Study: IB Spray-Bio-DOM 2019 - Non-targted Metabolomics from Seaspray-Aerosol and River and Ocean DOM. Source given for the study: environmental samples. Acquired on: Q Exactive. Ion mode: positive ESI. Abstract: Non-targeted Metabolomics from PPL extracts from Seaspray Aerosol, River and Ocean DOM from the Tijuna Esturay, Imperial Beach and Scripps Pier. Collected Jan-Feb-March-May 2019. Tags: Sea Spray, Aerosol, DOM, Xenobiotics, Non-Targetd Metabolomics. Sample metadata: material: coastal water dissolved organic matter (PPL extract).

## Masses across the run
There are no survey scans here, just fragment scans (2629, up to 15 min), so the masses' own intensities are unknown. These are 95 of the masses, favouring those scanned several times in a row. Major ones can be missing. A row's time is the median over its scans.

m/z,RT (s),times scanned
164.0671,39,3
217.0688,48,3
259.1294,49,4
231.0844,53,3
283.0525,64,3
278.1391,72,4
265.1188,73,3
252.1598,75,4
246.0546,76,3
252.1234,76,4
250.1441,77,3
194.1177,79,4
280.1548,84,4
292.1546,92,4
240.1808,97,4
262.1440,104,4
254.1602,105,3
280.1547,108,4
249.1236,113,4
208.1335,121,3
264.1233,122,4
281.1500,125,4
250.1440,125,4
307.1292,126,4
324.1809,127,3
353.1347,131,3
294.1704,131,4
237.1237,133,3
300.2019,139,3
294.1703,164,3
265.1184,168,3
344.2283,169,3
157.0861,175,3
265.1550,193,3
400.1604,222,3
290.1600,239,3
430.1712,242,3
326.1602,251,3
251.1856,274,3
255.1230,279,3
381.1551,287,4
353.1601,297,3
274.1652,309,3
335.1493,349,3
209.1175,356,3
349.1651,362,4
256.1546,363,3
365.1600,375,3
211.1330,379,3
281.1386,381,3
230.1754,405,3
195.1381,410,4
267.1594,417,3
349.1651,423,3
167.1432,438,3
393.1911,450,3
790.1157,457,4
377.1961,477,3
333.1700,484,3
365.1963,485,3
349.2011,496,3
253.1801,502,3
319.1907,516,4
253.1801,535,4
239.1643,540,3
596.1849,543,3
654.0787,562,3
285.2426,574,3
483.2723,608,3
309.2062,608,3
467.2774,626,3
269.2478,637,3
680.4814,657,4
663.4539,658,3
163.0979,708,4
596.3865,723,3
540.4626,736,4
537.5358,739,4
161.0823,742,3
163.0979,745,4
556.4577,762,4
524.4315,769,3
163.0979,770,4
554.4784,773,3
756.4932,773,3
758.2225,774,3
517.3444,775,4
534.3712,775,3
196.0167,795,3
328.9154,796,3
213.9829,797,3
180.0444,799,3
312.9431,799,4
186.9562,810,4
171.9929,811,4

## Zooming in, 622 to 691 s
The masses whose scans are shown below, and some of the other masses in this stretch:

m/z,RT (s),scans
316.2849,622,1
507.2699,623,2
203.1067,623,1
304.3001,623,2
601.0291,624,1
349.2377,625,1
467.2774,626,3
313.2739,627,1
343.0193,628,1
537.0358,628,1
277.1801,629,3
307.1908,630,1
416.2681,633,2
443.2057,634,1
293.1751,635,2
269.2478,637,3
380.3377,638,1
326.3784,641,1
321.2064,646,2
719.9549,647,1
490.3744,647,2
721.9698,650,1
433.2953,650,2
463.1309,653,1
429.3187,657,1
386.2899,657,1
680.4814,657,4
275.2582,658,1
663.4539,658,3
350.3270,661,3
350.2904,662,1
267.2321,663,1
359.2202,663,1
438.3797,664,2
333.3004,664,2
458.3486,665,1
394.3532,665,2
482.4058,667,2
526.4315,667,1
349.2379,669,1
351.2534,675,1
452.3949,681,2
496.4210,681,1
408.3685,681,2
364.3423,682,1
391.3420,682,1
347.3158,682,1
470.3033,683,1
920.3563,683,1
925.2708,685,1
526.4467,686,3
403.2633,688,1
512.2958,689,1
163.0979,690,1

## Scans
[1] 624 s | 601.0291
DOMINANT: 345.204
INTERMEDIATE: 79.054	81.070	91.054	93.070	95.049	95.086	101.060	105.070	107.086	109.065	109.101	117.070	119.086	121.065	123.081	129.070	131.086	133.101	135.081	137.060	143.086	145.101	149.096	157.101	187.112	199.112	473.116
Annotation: By mass alone: 157.101 C12H13+, 149.096 C10H13O+, 145.101 C11H13+, 143.086 C11H11+, 135.081 C9H11O+, 133.101 C10H13+, 131.086 C10H11+, 129.070 C10H9+, 121.065 C8H9O+, 119.086 C9H11+, 117.070 C9H9+, 109.101 C8H13+, 109.065 C7H9O+, 107.086 C8H11+, 105.070 C8H9+, 101.060 C5H9O2+, 95.086 C7H11+, 95.049 C6H7O+, 93.070 C7H9+, 91.054 C7H7+, 81.070 C6H9+, 79.054 C6H7+.

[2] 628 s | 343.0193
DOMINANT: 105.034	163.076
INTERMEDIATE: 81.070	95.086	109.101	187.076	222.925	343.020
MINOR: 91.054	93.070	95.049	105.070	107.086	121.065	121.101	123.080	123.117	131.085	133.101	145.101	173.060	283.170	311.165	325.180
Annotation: Candidate ion formulas, none certain: C11H13NaO9P+ 0.23. By mass alone: 109.101 C8H13+, 95.086 C7H11+, 81.070 C6H9+.

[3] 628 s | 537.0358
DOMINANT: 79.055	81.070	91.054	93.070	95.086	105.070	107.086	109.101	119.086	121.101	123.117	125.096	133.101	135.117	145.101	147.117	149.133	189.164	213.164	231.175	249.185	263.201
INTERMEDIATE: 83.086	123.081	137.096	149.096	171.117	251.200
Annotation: By mass alone: 171.117 C13H15+, 149.133 C11H17+, 149.096 C10H13O+, 147.117 C11H15+, 145.101 C11H13+, 137.096 C9H13O+, 135.117 C10H15+, 133.101 C10H13+, 125.096 C8H13O+, 123.117 C9H15+, 119.086 C9H11+, 109.101 C8H13+, 107.086 C8H11+, 105.070 C8H9+, 95.086 C7H11+, 93.070 C7H9+, 91.054 C7H7+, 83.086 C6H11+, 81.070 C6H9+, 79.055 C6H7+. Often a marker: 91.054 (benzyl or tropylium); isomers are possible.

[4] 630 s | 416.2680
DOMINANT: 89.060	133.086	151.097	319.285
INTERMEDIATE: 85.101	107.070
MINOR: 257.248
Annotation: Likely 2-[2-(2-dodecoxyethoxy)ethoxy]ethyl hydrogen sulfate, CCCCCCCCCCCCOCCOCCOCCOS(=O)(=O)O or a close isomer (C18H38O7S, [M+NH4]+). Likely class: Organic sulfuric acids and derivatives.
Annotated peaks:
  85.101: C6H13+
  89.060: C4H9O2+
  107.070: C4H11O3+
  133.086: C6H13O3+
  151.097: C6H15O4+
  319.285: C18H39O4+ (loss of H3NO3S)

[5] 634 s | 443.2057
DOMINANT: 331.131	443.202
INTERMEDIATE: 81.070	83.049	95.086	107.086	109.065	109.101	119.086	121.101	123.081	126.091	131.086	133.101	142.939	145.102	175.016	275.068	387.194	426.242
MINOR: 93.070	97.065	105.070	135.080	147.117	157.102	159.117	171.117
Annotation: Elutes with scan 4, and the two masses fit one molecule, C18H38O7S, as [M+NH4]+ there and [M+2Na-H]+ here. Going by this scan only: By mass alone: 171.117 C13H15+, 159.117 C12H15+, 157.102 C12H13+, 147.117 C11H15+, 145.102 C11H13+, 133.101 C10H13+, 131.086 C10H11+, 126.091 C7H12NO+, 119.086 C9H11+, 109.101 C8H13+, 109.065 C7H9O+, 107.086 C8H11+, 105.070 C8H9+, 97.065 C6H9O+, 95.086 C7H11+, 93.070 C7H9+, 83.049 C5H7O+, 81.070 C6H9+.

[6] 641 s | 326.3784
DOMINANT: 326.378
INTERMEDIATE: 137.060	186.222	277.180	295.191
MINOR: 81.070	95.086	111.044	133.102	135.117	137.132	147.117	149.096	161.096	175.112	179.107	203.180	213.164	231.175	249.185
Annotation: Best ion formula, uncertain: C22H48N+. This spectrum alone may not be enough to confirm it.

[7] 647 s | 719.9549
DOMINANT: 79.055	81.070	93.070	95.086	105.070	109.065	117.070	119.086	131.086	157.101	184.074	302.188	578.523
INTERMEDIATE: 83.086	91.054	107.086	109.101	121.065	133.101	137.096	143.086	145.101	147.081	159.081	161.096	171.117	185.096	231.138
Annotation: By mass alone: 171.117 C13H15+, 157.101 C12H13+, 145.101 C11H13+, 143.086 C11H11+, 137.096 C9H13O+, 133.101 C10H13+, 131.086 C10H11+, 121.065 C8H9O+, 119.086 C9H11+, 117.070 C9H9+, 109.101 C8H13+, 109.065 C7H9O+, 107.086 C8H11+, 105.070 C8H9+, 95.086 C7H11+, 93.070 C7H9+, 91.054 C7H7+, 83.086 C6H11+, 81.070 C6H9+, 79.055 C6H7+. Often a marker: 91.054 (benzyl or tropylium); isomers are possible.

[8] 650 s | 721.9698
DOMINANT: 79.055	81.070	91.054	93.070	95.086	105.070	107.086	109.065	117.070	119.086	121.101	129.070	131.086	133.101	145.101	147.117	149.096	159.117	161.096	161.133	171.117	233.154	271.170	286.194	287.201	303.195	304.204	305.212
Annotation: By mass alone: 171.117 C13H15+, 161.133 C12H17+, 159.117 C12H15+, 149.096 C10H13O+, 147.117 C11H15+, 145.101 C11H13+, 133.101 C10H13+, 131.086 C10H11+, 129.070 C10H9+, 119.086 C9H11+, 117.070 C9H9+, 109.065 C7H9O+, 107.086 C8H11+, 105.070 C8H9+, 95.086 C7H11+, 93.070 C7H9+, 91.054 C7H7+, 81.070 C6H9+, 79.055 C6H7+. Often a marker: 91.054 (benzyl or tropylium); isomers are possible.

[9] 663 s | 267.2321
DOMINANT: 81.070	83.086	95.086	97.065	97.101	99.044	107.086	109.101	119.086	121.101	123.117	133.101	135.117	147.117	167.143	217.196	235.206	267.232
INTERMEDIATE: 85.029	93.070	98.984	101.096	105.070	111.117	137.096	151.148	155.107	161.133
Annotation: A weak lead: FA 16:1;O methyl ester, C17H32O3, [M+H-H2O]+.
Annotated peaks:
  81.070: C6H9+ (loss of C11H22O2)
  83.086: C6H11+ (loss of C11H20O2)
  85.029: C4H5O2+ (loss of C13H26)
  93.070: C7H9+ (loss of C10H22O2)
  95.086: C7H11+ (loss of C10H20O2)
  97.065: C6H9O+ (loss of C11H22O)
  97.101: C7H13+ (loss of C10H18O2)
  99.044: C5H7O2+ (loss of C12H24)
  101.096: C6H13O+ (loss of C11H18O)
  105.070: C8H9+
  107.086: C8H11+ (loss of C9H20O2)
  109.101: C8H13+ (loss of C9H18O2)
  111.117: C8H15+ (loss of C9H16O2)
  119.086: C9H11+
  123.117: C9H15+ (loss of C8H16O2)
  133.101: C10H13+
  135.117: C10H15+ (loss of C7H16O2)
  137.096: C9H13O+ (loss of C8H18O)
  151.148: C11H19+ (loss of C6H12O2)
  155.107: C9H15O2+ (loss of C8H16)
  167.143: C11H19O+ (loss of C6H12O)
  217.196: C16H25+
  235.206: C16H27O+ (loss of CH4O)
  267.232: precursor

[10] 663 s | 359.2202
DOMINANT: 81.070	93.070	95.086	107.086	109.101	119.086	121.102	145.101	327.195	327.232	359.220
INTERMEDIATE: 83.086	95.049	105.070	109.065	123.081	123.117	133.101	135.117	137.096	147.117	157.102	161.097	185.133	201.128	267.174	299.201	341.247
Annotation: C20H32NaO4+; most likely C20H32O4 as [M+Na]+. No structure assigned. This ion alone may not settle the call.
Annotated peaks:
  81.070: C6H9+
  83.086: C6H11+
  93.070: C7H9+
  95.049: C6H7O+
  95.086: C7H11+
  105.070: C8H9+
  107.086: C8H11+
  109.065: C7H9O+
  109.101: C8H13+
  119.086: C9H11+
  123.117: C9H15+
  133.101: C10H13+
  135.117: C10H15+
  137.096: C9H13O+
  145.101: C11H13+
  147.117: C11H15+
  157.102: C12H13+
  161.097: C11H13O+ (loss of C9H19NaO3)
  185.133: C14H17+
  201.128: C14H17O+
  267.174: C19H23O+
  299.201: C20H27O2+
  359.220: precursor

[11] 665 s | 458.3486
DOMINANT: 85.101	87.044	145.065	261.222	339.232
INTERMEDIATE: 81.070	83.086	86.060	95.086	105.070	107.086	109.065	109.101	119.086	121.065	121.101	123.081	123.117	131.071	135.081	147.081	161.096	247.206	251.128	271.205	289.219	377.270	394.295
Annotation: Best ion formula, uncertain: C25H48NO6+. This scan alone may not settle the call.
Annotated peaks:
  81.070: C6H9+
  83.086: C6H11+
  85.101: C6H13+
  87.044: C4H7O2+
  95.086: C7H11+
  105.070: C8H9+
  107.086: C8H11+
  109.065: C7H9O+
  109.101: C8H13+
  119.086: C9H11+
  121.065: C8H9O+
  123.117: C9H15+
  131.071: C6H11O3+
  135.081: C9H11O+
  145.065: C10H9O+
  147.081: C10H11O+
  161.096: C11H13O+
  247.206: C17H27O+
  251.128: C14H19O4+
  377.270: C23H37O4+
  394.295: C23H40NO4+

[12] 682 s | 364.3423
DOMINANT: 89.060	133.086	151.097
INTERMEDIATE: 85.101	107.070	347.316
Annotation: [M+NH4]+ of C20H42O4; a weak lead is 2-[2-(2-tetradecoxyethoxy)ethoxy]ethanol, CCCCCCCCCCCCCCOCCOCCOCCO or something close to it. Likely class: Organooxygen compounds.
Annotated peaks:
  85.101: C6H13+
  107.070: C4H11O3+
  151.097: C6H15O4+
  347.316: C20H43O4+ (loss of NH3)
Chance of each structure for C20H42O4 [M+NH4]+:
  2-[2-(2-tetradecoxyethoxy)ethoxy]ethanol, CCCCCCCCCCCCCCOCCOCCOCCO, p=0.45
  other, p=0.55

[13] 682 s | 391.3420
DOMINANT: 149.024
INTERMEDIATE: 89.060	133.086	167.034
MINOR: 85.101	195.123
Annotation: Best ion formula, uncertain: C22H47O5+.

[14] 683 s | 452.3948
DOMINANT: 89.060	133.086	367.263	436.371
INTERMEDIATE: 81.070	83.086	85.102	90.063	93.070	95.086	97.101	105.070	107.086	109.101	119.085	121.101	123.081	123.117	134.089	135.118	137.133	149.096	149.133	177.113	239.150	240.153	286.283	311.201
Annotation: [M+NH4]+ of C24H50O6; a weak lead is CCCCCCCCCCCCCCOCCOCCOCCOCCOCCO or something close to it. Likely class: Organooxygen compounds. This scan alone may not settle the call.
Annotated peaks:
  81.070: C6H9+
  83.086: C6H11+
  85.102: C6H13+
  93.070: C7H9+
  95.086: C7H11+
  97.101: C7H13+
  105.070: C8H9+
  107.086: C8H11+
  109.101: C8H13+
  119.085: C9H11+
  123.117: C9H15+
  135.118: C10H15+
  137.133: C10H17+
  149.096: C10H13O+
  149.133: C11H17+
  239.150: C10H23O6+

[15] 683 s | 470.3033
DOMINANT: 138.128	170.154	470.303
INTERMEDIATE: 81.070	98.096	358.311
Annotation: Candidate ion formulas, none certain: C25H45NO5P+ 0.40. By mass alone: 170.154 C10H20NO+, 138.128 C9H16N+, 98.096 C6H12N+, 81.070 C6H9+.

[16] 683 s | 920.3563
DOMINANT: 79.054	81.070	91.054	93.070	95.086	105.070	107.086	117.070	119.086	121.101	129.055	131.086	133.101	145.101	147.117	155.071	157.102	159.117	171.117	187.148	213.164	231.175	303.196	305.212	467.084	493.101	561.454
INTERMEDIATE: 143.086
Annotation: By mass alone: 171.117 C13H15+, 159.117 C12H15+, 157.102 C12H13+, 155.071 C8H11O3+, 147.117 C11H15+, 145.101 C11H13+, 143.086 C11H11+, 133.101 C10H13+, 131.086 C10H11+, 129.055 C6H9O3+, 119.086 C9H11+, 117.070 C9H9+, 107.086 C8H11+, 105.070 C8H9+, 95.086 C7H11+, 93.070 C7H9+, 91.054 C7H7+, 81.070 C6H9+, 79.054 C6H7+. Often a marker: 91.054 (benzyl or tropylium); isomers are possible.

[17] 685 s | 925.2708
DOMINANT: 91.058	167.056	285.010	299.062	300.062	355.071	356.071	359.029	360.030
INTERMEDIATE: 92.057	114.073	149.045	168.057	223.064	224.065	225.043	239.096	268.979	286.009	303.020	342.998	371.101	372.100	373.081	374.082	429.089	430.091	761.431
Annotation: Likely siloxane background ion.

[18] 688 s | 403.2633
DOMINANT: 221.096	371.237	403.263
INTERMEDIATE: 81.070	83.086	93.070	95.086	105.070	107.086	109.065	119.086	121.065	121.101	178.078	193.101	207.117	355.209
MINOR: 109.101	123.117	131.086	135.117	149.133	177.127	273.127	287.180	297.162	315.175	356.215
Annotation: Best ion formula, uncertain: C28H35O2+.
Annotated peaks:
  81.070: C6H9+
  83.086: C6H11+
  93.070: C7H9+
  95.086: C7H11+
  105.070: C8H9+
  107.086: C8H11+
  109.065: C7H9O+
  109.101: C8H13+
  119.086: C9H11+
  121.065: C8H9O+
  123.117: C9H15+
  131.086: C10H11+
  135.117: C10H15+
  177.127: C12H17O+
  178.078: C14H10+•
  193.101: C15H13+
  207.117: C16H15+ (loss of C12H20O2)
  221.096: C16H13O+ (loss of C12H22O)
  273.127: C20H17O+ (loss of C8H18O)
  287.180: C22H23+ (loss of C6H12O2)
  315.175: C23H23O+ (loss of C5H12O)
  371.237: C27H31O+ (loss of CH4O)
  403.263: precursor

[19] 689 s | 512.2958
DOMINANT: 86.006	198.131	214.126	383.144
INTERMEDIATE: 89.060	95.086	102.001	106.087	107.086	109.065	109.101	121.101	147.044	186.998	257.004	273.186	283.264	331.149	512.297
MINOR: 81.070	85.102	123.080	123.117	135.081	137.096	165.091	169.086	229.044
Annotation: Candidate ion formulas, none certain: C27H47NO4PS+ 0.12. By mass alone: 109.101 C8H13+, 109.065 C7H9O+, 107.086 C8H11+, 106.087 C4H12NO2+, 95.086 C7H11+, 89.060 C4H9O2+.

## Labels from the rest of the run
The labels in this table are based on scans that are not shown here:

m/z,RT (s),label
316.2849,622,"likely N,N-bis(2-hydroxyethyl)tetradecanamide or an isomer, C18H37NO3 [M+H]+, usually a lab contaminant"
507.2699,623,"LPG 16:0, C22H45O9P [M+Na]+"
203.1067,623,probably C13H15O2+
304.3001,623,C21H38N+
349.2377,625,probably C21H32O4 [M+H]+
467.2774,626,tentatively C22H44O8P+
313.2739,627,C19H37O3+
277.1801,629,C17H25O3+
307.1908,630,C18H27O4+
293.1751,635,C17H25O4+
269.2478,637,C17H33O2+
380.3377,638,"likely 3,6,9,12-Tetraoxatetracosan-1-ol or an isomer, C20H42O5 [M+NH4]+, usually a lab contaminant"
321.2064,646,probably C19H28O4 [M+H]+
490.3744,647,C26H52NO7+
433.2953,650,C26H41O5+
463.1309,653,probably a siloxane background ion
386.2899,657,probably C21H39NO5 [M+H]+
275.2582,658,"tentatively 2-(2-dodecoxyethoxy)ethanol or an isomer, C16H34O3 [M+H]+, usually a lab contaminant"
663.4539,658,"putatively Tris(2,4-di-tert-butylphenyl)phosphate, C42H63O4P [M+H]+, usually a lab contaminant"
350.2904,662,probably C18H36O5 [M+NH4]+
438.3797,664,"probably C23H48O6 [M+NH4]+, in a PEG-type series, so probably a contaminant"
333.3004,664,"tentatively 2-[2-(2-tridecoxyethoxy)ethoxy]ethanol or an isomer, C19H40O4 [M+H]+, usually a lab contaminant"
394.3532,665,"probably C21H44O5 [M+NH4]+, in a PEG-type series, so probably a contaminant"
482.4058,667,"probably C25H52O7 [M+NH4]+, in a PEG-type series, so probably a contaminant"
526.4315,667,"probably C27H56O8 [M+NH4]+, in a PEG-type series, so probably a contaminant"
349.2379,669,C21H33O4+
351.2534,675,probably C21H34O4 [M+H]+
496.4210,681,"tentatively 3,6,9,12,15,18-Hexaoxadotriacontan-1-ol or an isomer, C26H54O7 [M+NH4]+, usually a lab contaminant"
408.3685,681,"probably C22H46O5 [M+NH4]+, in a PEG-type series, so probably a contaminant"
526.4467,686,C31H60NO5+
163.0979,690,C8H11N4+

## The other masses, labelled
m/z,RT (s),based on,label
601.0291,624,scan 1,unlabelled
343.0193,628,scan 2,unlabelled
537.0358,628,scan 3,unlabelled
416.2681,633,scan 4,"likely 2-[2-(2-dodecoxyethoxy)ethoxy]ethyl hydrogen sulfate or an isomer, C18H38O7S [M+NH4]+, usually a lab contaminant"
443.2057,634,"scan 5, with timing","probably [M+2Na-H]+ of the molecule that gives 416.2681 (C18H38O7S), usually a lab contaminant"
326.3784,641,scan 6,tentatively C22H48N+
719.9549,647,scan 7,unlabelled
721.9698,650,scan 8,unlabelled
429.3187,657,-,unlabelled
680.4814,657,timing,"probably [M+NH4]+ of the molecule that gives 663.4539 (putatively Tris(2,4-di-tert-butylphenyl)phosphate), usually a lab contaminant"
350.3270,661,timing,"probably [M+NH4]+ of the molecule that gives 333.3004 (tentatively 2-[2-(2-tridecoxyethoxy)ethoxy]ethanol or an isomer), usually a lab contaminant"
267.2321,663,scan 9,"tentatively FA 16:1;O methyl ester, C17H32O3 [M+H-H2O]+"
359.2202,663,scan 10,probably C20H32O4 [M+Na]+
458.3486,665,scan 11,tentatively C25H48NO6+
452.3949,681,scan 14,"tentatively CCCCCCCCCCCCCCOCCOCCOCCOCCOCCO or an isomer, C24H50O6 [M+NH4]+, usually a lab contaminant"
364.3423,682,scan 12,"tentatively 2-[2-(2-tetradecoxyethoxy)ethoxy]ethanol or an isomer, C20H42O4 [M+NH4]+, usually a lab contaminant"
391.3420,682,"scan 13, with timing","probably [M+H]+ of the molecule that gives 408.3685 (C22H46O5), in a PEG-type series, so probably a contaminant"
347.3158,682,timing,"probably [M+H]+ of the molecule that gives 364.3423 (tentatively 2-[2-(2-tetradecoxyethoxy)ethoxy]ethanol or an isomer), usually a lab contaminant"
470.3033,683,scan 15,unlabelled
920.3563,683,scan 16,unlabelled
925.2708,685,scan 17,probably a siloxane background ion
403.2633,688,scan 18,tentatively C28H35O2+
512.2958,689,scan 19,unlabelled

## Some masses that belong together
- At 633 s, 2 masses probably come from one molecule, likely 2-[2-(2-dodecoxyethoxy)ethoxy]ethyl hydrogen sulfate or an isomer (C18H38O7S), usually a lab contaminant: 416.2681 [M+NH4]+ and 443.2057 [M+2Na-H]+.
- At 658 s, 2 masses probably come from one molecule, putatively Tris(2,4-di-tert-butylphenyl)phosphate (C42H63O4P), usually a lab contaminant: 663.4539 [M+H]+ and 680.4814 [M+NH4]+.
- At 664 s, 2 masses probably come from one molecule, tentatively 2-[2-(2-tridecoxyethoxy)ethoxy]ethanol or an isomer (C19H40O4), usually a lab contaminant: 333.3004 [M+H]+ and 350.3270 [M+NH4]+.
- At 681 s, 2 masses probably come from one molecule, C22H46O5, in a PEG-type series, so probably a contaminant: 408.3685 [M+NH4]+ and 391.3420 [M+H]+.
- At 682 s, 2 masses probably come from one molecule, tentatively 2-[2-(2-tetradecoxyethoxy)ethoxy]ethanol or an isomer (C20H42O4), usually a lab contaminant: 364.3423 [M+NH4]+ and 347.3158 [M+H]+.